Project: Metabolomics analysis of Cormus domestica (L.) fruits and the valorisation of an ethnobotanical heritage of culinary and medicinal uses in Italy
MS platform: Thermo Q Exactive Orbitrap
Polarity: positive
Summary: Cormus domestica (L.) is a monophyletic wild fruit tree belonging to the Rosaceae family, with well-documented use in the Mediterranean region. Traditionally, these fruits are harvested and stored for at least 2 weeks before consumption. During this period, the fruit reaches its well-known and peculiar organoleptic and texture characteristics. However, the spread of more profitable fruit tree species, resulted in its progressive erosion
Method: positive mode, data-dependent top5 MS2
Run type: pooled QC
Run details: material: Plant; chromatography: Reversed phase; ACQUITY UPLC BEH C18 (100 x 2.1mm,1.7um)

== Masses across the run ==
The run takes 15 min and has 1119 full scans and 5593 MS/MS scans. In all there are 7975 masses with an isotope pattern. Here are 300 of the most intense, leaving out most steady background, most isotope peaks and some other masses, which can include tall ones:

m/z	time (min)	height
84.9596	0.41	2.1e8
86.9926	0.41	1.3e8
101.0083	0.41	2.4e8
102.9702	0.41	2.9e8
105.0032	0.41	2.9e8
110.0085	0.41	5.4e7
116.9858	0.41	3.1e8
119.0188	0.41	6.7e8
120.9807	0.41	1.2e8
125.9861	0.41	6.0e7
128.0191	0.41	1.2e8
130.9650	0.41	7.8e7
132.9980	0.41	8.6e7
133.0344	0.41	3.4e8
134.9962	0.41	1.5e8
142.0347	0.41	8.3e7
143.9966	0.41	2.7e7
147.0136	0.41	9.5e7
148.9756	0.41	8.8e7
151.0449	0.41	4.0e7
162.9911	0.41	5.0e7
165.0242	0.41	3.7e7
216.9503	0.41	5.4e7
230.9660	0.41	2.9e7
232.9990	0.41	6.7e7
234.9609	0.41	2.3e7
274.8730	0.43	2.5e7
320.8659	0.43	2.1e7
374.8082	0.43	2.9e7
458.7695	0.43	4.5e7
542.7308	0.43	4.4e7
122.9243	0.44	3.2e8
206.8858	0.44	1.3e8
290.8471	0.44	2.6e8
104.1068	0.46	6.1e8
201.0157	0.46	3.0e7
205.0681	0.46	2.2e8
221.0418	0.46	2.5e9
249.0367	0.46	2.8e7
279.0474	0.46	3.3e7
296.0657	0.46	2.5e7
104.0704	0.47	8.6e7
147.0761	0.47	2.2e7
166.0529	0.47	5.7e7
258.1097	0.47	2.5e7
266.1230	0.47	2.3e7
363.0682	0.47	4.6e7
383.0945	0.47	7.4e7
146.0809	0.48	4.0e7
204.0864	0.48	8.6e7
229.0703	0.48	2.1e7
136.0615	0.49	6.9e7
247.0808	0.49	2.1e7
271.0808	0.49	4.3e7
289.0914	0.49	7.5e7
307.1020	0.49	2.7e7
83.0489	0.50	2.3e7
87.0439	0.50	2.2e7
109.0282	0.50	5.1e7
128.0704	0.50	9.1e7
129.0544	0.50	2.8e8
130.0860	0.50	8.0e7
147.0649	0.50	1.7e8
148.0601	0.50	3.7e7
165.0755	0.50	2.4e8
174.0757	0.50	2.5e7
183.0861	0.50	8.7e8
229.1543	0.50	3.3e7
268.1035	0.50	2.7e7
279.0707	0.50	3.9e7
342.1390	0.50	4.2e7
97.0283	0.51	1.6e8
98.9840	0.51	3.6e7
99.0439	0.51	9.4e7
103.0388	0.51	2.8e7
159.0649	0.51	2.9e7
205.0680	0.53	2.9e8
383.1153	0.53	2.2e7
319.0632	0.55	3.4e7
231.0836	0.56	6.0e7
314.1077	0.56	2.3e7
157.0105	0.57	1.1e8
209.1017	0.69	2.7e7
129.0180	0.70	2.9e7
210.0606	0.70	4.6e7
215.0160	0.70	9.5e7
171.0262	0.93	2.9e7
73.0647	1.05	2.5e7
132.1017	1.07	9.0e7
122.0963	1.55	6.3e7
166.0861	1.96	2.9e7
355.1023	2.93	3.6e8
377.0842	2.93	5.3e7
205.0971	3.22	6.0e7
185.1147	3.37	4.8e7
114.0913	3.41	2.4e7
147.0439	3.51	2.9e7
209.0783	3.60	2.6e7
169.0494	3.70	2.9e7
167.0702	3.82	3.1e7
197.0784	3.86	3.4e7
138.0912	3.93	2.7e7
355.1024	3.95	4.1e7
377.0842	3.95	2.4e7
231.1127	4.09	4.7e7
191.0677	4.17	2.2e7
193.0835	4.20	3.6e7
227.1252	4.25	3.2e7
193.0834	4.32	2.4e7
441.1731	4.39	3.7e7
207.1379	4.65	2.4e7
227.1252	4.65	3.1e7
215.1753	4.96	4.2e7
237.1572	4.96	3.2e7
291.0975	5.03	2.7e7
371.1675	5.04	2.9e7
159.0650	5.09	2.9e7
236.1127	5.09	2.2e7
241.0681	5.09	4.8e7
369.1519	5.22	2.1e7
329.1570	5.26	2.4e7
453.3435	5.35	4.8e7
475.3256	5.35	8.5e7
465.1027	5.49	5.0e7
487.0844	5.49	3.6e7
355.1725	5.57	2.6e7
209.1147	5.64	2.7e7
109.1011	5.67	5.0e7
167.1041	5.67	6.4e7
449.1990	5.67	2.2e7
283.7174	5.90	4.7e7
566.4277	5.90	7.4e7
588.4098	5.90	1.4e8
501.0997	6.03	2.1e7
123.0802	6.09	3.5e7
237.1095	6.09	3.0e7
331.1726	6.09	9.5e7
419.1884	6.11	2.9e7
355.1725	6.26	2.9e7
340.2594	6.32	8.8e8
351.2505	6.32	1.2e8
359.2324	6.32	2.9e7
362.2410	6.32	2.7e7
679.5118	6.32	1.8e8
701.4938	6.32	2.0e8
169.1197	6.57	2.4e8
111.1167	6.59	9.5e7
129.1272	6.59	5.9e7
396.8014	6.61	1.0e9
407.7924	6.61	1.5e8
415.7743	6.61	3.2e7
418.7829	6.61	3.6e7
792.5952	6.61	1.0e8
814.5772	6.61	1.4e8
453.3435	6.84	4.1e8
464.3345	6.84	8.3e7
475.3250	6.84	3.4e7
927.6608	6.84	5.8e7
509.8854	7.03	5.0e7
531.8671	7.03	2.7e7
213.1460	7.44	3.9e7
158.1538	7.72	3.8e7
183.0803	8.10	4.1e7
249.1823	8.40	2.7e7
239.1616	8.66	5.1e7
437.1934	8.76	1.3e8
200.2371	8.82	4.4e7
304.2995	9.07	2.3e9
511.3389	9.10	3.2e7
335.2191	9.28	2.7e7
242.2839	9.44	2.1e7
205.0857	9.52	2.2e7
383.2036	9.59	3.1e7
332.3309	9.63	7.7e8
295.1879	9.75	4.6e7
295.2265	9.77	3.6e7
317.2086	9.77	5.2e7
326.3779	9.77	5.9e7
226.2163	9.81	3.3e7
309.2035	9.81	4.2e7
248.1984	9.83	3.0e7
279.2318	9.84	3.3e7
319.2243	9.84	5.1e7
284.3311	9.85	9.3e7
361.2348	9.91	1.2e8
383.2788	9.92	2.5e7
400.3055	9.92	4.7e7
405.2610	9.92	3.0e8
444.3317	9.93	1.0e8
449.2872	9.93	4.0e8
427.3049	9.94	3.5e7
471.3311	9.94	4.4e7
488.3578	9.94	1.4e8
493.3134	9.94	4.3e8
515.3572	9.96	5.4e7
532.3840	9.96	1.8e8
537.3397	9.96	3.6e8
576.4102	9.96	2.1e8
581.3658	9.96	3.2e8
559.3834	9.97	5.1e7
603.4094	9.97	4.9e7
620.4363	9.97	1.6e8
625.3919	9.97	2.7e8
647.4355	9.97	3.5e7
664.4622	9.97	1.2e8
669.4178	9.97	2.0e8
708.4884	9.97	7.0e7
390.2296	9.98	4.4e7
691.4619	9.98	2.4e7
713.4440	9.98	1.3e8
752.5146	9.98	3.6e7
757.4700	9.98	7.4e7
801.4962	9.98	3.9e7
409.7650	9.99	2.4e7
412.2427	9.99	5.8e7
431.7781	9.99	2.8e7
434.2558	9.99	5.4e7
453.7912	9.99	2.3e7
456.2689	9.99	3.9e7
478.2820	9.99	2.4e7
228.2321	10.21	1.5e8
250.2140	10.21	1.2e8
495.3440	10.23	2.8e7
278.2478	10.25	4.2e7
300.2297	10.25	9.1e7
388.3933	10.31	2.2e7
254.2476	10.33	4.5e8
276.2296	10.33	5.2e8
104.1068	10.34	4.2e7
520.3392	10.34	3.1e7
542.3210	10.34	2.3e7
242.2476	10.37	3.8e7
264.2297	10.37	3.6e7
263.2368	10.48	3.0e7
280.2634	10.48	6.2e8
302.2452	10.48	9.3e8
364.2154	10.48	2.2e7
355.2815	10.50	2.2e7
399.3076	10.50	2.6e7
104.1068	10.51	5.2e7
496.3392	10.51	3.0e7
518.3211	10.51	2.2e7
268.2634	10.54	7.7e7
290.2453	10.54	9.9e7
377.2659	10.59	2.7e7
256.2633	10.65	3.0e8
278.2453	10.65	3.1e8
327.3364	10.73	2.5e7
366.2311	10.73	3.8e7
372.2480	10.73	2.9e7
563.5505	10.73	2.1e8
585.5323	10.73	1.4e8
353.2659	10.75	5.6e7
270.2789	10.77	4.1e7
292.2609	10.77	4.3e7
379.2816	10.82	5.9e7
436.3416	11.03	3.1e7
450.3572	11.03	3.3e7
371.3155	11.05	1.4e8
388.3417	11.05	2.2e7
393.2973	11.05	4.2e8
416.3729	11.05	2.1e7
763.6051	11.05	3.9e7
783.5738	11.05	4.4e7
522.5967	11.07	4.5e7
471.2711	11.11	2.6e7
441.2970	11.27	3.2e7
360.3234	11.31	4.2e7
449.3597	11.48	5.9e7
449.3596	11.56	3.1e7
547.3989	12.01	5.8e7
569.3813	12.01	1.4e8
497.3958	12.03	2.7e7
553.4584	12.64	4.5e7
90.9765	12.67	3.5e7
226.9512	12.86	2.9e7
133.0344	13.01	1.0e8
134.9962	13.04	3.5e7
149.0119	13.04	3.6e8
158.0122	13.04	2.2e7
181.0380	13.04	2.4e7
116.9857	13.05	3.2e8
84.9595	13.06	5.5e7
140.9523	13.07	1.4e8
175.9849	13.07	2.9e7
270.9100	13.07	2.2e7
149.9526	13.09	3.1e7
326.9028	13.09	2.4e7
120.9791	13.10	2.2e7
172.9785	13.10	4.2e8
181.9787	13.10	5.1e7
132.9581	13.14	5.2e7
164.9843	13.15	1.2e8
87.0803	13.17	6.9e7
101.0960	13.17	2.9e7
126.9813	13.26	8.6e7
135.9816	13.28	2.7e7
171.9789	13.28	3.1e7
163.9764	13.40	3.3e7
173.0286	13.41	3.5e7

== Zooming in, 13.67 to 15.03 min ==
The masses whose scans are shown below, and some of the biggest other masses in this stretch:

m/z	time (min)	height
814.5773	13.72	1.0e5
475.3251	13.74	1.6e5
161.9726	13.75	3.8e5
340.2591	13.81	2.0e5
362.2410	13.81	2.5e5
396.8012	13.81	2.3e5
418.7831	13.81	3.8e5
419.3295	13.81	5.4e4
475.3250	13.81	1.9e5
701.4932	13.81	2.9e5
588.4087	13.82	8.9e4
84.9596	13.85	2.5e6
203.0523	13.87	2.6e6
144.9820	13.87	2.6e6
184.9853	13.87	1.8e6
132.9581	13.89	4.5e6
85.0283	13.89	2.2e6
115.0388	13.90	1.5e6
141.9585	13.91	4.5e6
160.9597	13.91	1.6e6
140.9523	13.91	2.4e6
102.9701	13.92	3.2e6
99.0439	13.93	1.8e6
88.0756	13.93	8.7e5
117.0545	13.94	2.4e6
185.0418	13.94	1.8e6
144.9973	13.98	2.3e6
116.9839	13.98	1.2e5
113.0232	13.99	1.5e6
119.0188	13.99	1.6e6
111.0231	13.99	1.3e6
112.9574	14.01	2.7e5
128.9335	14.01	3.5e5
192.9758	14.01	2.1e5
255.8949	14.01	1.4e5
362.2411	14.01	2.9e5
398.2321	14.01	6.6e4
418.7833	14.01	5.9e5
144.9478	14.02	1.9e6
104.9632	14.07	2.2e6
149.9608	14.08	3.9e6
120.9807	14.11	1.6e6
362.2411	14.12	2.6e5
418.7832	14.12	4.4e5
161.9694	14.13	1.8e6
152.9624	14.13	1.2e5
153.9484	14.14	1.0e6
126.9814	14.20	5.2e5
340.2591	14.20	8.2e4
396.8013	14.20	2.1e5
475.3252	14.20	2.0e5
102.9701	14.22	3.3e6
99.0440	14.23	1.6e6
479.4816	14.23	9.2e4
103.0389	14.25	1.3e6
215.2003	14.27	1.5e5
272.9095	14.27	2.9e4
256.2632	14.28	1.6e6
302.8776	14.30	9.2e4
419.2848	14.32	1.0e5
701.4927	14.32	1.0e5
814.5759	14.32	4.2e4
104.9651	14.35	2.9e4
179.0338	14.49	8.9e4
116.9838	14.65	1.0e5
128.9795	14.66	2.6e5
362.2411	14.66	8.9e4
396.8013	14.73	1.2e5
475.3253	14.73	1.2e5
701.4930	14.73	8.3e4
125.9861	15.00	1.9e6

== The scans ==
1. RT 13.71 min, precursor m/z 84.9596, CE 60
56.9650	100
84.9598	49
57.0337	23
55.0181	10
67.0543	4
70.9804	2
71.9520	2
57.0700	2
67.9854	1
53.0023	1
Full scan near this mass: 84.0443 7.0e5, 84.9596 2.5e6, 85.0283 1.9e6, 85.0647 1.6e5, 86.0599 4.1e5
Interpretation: Likely inorganic or metal-containing ion. (p = 0.80)

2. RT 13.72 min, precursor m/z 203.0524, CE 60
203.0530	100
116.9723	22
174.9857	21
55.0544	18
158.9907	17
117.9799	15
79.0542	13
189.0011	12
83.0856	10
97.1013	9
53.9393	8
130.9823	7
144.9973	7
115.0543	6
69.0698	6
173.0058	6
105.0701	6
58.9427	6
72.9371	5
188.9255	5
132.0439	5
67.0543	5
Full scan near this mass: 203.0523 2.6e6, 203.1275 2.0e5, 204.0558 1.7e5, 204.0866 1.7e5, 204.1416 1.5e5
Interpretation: Ion C6H12NaO6+, likely [M+Na]+ of C6H12O6; structure open.

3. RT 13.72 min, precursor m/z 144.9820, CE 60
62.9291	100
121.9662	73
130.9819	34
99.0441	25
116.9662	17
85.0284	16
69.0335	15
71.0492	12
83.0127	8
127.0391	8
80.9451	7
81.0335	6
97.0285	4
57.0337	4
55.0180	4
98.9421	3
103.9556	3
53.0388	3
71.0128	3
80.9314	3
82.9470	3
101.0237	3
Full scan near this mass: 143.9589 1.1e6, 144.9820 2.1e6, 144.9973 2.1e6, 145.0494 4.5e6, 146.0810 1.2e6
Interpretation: Likely inorganic or metal-containing ion. (p = 0.80) The spectrum may be mixed.

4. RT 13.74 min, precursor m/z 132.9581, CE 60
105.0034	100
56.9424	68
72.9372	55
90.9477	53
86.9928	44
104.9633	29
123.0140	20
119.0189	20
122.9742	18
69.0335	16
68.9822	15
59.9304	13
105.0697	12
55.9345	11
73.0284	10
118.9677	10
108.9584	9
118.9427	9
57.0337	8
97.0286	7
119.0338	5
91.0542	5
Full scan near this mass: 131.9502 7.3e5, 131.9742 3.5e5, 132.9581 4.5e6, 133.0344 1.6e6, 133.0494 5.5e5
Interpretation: Reads as iron adduct ion (FeC2H5O3+). (p = 0.97)

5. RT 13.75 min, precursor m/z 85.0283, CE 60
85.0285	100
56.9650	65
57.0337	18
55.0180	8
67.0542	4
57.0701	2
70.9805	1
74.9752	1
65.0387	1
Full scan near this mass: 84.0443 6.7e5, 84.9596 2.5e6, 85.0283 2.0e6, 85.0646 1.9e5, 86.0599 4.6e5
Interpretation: Ion C4H5O2+, likely [M+H]+ of C4H4O2; structure open. The spectrum may be mixed.

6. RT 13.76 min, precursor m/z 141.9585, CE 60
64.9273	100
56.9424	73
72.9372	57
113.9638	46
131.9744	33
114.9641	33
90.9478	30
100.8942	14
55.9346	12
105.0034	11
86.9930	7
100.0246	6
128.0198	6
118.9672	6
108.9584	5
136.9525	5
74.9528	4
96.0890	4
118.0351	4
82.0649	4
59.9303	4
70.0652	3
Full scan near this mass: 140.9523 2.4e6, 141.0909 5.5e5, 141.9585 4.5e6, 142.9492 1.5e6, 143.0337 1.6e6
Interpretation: Likely inorganic or metal-containing ion. (p = 0.80)

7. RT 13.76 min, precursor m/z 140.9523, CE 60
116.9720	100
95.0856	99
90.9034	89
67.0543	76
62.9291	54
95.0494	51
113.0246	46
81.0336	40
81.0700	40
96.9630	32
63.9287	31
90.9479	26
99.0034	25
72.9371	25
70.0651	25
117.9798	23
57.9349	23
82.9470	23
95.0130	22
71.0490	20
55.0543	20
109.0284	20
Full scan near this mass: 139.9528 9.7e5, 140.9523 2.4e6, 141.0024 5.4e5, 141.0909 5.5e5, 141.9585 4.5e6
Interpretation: Mass differences fit CO2 to 96.9630. The spectrum may be mixed.

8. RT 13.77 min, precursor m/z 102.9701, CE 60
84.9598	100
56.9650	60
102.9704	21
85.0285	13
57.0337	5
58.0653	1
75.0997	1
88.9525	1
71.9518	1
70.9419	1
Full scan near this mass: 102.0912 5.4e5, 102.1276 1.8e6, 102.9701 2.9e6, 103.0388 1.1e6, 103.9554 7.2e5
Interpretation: Mass differences fit H2O to 84.9598, CH2O2 to 56.9650.

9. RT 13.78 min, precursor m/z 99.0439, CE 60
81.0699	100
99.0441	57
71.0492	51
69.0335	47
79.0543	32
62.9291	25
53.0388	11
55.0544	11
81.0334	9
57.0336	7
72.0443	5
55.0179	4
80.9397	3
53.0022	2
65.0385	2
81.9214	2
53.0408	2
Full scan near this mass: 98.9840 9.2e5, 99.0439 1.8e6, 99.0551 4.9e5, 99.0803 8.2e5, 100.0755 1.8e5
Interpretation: Ion formula C5H7O2+; adduct and structure open. The spectrum may be mixed.

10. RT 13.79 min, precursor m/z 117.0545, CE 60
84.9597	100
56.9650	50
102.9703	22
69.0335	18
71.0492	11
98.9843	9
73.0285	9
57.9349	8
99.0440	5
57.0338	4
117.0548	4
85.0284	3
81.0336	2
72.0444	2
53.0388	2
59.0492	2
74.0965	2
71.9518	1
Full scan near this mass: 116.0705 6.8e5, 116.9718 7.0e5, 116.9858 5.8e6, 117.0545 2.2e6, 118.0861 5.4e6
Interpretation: Ion C5H9O3+, likely [M+H]+ of C5H8O3; structure open. Much of the strong signal is not assigned to this ion. The spectrum may be mixed.

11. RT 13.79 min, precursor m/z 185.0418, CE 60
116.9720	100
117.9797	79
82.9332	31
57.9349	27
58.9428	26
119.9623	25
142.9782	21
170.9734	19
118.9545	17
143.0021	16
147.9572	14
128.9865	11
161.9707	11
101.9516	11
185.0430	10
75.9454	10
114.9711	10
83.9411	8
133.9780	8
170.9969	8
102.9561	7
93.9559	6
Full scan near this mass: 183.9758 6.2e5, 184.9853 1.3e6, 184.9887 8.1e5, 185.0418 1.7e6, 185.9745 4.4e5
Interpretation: Likely inorganic or metal-containing ion. A better scan would help confirm this. (p = 0.78) The spectrum may be mixed.

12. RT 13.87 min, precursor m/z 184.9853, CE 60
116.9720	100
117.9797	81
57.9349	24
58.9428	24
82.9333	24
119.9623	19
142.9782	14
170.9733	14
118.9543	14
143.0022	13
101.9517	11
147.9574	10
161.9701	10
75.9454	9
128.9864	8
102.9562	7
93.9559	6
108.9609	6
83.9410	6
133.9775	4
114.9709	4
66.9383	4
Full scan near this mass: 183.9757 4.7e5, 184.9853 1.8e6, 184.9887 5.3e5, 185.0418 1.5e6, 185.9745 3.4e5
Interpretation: Likely inorganic or metal-containing ion. (p = 0.65) The spectrum may be mixed.

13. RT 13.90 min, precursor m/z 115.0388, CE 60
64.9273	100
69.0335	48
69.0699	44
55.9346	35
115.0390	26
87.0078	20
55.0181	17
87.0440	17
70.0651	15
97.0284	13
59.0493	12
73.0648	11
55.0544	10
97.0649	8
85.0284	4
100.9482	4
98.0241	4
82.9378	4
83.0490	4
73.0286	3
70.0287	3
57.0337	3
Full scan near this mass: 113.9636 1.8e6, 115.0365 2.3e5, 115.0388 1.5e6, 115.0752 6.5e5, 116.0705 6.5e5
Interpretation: Mass differences fit CH2O2 to 69.0335. Fragments with one fitting formula: 97.0284 C5H5O2+, 87.0440 C4H7O2+, 87.0078 C3H3O3+, 69.0335 C4H5O+, 59.0493 C3H7O+, 55.0544 C4H7+, 55.0181 C3H3O+. The spectrum may be mixed.

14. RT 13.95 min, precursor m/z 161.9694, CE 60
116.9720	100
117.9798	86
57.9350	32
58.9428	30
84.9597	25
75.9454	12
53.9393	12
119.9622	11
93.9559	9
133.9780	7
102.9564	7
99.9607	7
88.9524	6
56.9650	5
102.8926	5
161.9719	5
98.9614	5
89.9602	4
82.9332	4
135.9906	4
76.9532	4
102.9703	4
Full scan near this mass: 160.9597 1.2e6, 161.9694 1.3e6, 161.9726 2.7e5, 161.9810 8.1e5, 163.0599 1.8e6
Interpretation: Likely inorganic or metal-containing ion. (p = 0.80) The spectrum may be mixed.

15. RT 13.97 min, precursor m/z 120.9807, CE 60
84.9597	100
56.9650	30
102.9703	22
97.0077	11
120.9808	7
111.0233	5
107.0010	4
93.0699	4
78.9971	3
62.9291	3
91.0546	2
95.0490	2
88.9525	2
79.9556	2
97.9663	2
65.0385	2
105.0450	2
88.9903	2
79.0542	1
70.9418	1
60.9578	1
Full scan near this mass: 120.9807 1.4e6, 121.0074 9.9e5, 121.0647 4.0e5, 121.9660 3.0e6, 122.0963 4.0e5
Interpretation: Reads as calcium adduct ion (CaCH5O4+). (p = 0.56) The spectrum may be mixed.

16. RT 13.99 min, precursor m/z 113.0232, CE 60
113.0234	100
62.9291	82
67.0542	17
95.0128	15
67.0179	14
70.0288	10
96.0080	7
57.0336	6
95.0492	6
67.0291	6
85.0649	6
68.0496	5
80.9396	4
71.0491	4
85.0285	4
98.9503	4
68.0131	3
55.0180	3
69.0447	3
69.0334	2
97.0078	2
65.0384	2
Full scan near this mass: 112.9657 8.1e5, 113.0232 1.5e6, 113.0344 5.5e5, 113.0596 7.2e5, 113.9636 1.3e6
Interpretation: Ion C5H5O3+, likely [M+H]+ of C5H4O3; structure open. The spectrum may be mixed.

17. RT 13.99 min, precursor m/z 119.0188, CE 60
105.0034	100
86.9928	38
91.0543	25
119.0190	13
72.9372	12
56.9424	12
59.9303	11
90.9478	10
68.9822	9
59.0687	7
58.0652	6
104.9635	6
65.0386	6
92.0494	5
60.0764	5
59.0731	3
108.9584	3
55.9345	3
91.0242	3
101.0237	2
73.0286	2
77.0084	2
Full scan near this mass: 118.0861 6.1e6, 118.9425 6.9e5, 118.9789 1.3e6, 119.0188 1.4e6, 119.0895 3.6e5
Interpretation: Reads as magnesium adduct ion (MgC2H7O4+). (p = 0.82) The spectrum may be mixed.

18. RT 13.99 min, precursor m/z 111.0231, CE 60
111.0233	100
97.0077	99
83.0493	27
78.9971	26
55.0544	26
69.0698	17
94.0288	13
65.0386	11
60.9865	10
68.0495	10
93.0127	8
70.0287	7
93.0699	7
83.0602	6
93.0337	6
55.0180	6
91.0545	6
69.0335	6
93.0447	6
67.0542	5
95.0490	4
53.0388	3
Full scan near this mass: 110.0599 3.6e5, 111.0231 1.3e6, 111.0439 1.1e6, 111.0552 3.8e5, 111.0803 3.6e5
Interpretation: No annotation. The spectrum may be mixed.

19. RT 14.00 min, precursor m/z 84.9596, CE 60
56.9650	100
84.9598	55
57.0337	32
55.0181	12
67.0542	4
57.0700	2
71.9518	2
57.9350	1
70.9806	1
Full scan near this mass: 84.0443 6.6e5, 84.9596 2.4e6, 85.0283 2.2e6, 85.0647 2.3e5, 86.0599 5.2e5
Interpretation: Likely inorganic or metal-containing ion. (p = 0.80) The spectrum may be mixed.

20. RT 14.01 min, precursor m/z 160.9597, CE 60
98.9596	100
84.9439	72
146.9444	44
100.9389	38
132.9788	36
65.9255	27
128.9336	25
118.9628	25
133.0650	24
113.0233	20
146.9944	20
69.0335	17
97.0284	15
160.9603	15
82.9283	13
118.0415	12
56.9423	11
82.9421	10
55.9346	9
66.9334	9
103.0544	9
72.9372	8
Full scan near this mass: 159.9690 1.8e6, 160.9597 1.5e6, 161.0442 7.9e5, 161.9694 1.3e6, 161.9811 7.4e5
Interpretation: Likely inorganic or metal-containing ion. (p = 0.80) The spectrum may be mixed.

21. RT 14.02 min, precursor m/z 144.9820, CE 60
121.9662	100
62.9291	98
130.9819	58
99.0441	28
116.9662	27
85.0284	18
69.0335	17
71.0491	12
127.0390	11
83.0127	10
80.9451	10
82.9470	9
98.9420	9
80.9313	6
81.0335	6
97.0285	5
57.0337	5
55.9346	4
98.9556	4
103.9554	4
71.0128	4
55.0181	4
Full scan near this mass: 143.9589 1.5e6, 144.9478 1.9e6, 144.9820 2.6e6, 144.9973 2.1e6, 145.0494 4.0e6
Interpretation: Likely inorganic or metal-containing ion. (p = 0.80) The spectrum may be mixed.

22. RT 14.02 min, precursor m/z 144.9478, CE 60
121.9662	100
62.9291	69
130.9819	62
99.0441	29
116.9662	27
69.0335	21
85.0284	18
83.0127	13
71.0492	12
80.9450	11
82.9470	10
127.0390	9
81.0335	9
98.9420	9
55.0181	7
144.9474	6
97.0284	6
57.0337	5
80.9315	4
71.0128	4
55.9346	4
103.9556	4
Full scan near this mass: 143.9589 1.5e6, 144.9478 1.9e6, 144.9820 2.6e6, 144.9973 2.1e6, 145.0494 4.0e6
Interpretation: Likely inorganic or metal-containing ion. (p = 0.80) The spectrum may be mixed.

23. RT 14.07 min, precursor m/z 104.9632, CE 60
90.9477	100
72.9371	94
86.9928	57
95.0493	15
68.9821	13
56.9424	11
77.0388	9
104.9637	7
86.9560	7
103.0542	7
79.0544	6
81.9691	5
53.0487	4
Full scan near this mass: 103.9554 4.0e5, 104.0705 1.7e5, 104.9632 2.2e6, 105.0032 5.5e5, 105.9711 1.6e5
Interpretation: Likely inorganic or metal-containing ion. (p = 0.80)

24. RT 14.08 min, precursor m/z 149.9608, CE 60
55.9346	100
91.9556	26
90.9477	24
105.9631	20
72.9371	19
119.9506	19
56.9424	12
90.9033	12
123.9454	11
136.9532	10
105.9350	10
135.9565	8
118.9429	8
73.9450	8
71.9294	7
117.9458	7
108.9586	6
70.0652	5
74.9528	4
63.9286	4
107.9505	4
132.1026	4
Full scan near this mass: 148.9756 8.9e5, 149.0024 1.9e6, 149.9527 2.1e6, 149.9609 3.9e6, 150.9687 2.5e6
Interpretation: Likely inorganic or metal-containing ion. (p = 0.80)

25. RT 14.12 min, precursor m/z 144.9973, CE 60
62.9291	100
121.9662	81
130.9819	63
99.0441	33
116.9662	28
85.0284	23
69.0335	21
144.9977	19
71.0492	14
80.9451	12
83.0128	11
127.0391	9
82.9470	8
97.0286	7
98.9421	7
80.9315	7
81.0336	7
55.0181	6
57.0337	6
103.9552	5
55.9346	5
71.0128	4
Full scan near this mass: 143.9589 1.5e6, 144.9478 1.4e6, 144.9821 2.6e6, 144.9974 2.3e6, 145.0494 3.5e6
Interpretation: Likely inorganic or metal-containing ion. A better scan would help confirm this. (p = 0.78) The spectrum may be mixed.

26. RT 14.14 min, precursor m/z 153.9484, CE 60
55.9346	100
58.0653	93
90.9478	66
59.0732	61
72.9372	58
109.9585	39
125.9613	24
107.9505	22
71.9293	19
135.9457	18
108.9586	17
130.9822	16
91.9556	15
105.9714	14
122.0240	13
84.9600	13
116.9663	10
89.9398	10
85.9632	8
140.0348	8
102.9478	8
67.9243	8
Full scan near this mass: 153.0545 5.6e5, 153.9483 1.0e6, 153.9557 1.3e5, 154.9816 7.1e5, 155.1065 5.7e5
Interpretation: Likely inorganic or metal-containing ion. (p = 0.80) The spectrum may be mixed.

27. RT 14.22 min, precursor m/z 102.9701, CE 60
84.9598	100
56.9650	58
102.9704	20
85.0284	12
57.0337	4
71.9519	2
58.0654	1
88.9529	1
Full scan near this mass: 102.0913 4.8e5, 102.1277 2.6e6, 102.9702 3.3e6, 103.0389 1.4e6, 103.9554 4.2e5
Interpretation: Mass differences fit H2O to 84.9598, CH2O2 to 56.9650.

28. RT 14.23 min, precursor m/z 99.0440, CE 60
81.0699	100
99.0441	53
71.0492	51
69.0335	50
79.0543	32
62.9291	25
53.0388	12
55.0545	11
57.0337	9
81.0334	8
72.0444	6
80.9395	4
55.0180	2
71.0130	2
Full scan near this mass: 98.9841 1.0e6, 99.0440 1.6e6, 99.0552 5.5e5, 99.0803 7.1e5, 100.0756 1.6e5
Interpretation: Ion formula C5H7O2+; adduct and structure open. The spectrum may be mixed.

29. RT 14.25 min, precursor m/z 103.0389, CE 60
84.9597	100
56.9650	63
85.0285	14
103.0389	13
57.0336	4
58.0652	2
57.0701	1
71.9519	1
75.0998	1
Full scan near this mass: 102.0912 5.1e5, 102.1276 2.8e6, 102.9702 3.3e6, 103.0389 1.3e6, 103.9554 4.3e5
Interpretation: Ion C4H7O3+, likely [M+H]+ of C4H6O3; structure open. Much of the strong signal is not assigned to this ion. The spectrum may be mixed.

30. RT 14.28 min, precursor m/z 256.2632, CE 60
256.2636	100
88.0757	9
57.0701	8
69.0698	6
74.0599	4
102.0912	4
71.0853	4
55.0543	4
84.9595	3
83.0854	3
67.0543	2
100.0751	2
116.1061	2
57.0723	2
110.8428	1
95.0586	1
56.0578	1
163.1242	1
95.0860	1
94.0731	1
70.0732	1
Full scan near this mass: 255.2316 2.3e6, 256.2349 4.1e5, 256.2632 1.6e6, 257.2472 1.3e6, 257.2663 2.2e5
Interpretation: [M+H]+ of C16H33NO; probably Palmitamide, CCCCCCCCCCCCCCCC(N)=O or a near isomer. (p = 0.85). Class: Fatty Acyls.
Assigned peaks:
55.0543 C4H7+
57.0701 C4H9+
67.0543 C5H7+
69.0698 C5H9+
71.0853 C5H11+
74.0599 C3H8NO+
83.0854 C6H11+
88.0757 C4H10NO+
95.0860 C7H11+
100.0751 C5H10NO+
102.0912 C5H12NO+
116.1061 C6H14NO+
256.2636 precursor
Possible structures for C16H33NO [M+H]+ (probability):
Palmitamide, CCCCCCCCCCCCCCCC(N)=O 0.42
something else 0.58

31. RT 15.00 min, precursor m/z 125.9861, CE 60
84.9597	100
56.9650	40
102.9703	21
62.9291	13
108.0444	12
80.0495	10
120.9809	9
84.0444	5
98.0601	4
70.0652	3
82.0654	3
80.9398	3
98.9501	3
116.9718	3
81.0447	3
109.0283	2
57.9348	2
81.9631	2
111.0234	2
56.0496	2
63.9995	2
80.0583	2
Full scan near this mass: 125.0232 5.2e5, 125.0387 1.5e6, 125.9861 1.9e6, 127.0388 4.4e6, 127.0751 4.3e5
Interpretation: Reads as calcium adduct ion (CaC3H4NO2+). (p = 0.65)

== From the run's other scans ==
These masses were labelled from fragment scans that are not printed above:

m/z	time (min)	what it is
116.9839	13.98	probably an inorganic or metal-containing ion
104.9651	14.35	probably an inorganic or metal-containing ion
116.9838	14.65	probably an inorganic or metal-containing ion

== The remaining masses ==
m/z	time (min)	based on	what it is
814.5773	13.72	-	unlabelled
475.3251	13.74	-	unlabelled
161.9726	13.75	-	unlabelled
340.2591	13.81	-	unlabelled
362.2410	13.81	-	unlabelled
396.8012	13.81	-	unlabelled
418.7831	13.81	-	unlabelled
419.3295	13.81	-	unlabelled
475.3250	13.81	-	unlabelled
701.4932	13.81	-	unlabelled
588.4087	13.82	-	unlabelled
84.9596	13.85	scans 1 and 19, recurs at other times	probably an inorganic or metal-containing ion (perhaps background, or a peak's tail)
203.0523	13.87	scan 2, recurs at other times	probably C6H12O6 [M+Na]+ (perhaps background, or a peak's tail)
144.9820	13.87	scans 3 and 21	probably an inorganic or metal-containing ion
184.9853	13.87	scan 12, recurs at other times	probably an inorganic or metal-containing ion (perhaps background, or a peak's tail)
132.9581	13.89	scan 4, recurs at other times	probably an iron adduct ion (perhaps background, or a peak's tail)
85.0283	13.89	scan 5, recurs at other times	probably C4H4O2 [M+H]+ (the spectrum may be mixed) (perhaps background, or a peak's tail)
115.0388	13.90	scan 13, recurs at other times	unlabelled (perhaps background, or a peak's tail)
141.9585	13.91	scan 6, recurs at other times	probably an inorganic or metal-containing ion (perhaps background, or a peak's tail)
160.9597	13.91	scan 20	probably an inorganic or metal-containing ion
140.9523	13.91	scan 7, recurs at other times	unlabelled (perhaps background, or a peak's tail)
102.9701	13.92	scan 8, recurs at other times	unlabelled (perhaps background, or a peak's tail)
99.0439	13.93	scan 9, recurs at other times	probably C5H7O2+ (the spectrum may be mixed) (perhaps background, or a peak's tail)
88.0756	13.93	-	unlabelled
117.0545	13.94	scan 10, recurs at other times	probably C5H8O3 [M+H]+ (the spectrum may be mixed) (perhaps background, or a peak's tail)
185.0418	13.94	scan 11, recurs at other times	probably an inorganic or metal-containing ion (perhaps background, or a peak's tail)
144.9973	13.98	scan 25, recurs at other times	probably an inorganic or metal-containing ion (perhaps background, or a peak's tail)
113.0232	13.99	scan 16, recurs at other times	probably C5H4O3 [M+H]+ (the spectrum may be mixed) (perhaps background, or a peak's tail)
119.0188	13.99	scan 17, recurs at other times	probably a magnesium adduct ion (perhaps background, or a peak's tail)
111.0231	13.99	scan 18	unlabelled
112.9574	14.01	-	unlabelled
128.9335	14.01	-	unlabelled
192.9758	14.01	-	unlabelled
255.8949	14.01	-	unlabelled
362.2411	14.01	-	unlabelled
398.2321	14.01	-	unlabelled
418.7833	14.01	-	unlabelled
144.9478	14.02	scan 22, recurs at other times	probably an inorganic or metal-containing ion (perhaps background, or a peak's tail)
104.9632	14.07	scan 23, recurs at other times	probably an inorganic or metal-containing ion (perhaps background, or a peak's tail)
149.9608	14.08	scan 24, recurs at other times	probably an inorganic or metal-containing ion (perhaps background, or a peak's tail)
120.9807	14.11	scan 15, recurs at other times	probably a calcium adduct ion (perhaps background, or a peak's tail)
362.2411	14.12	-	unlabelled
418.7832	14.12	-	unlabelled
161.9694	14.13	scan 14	probably an inorganic or metal-containing ion
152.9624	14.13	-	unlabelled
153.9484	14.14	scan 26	probably an inorganic or metal-containing ion
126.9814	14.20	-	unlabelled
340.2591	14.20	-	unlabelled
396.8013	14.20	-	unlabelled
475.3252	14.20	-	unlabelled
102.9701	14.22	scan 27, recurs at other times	unlabelled (perhaps background, or a peak's tail)
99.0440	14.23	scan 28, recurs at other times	probably C5H7O2+ (the spectrum may be mixed) (perhaps background, or a peak's tail)
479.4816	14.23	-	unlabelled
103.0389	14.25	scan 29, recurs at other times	probably C4H6O3 [M+H]+ (the spectrum may be mixed) (perhaps background, or a peak's tail)
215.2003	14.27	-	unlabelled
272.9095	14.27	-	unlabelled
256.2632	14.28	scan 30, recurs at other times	likely Palmitamide or an isomer, C16H33NO [M+H]+, usually a lab contaminant (perhaps background, or a peak's tail)
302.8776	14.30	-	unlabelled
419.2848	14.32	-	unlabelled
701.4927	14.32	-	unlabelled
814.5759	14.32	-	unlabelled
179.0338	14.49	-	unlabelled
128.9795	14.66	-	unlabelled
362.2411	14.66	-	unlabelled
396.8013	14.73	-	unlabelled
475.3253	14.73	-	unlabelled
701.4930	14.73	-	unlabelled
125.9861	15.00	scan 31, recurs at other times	probably a calcium adduct ion (perhaps background, or a peak's tail)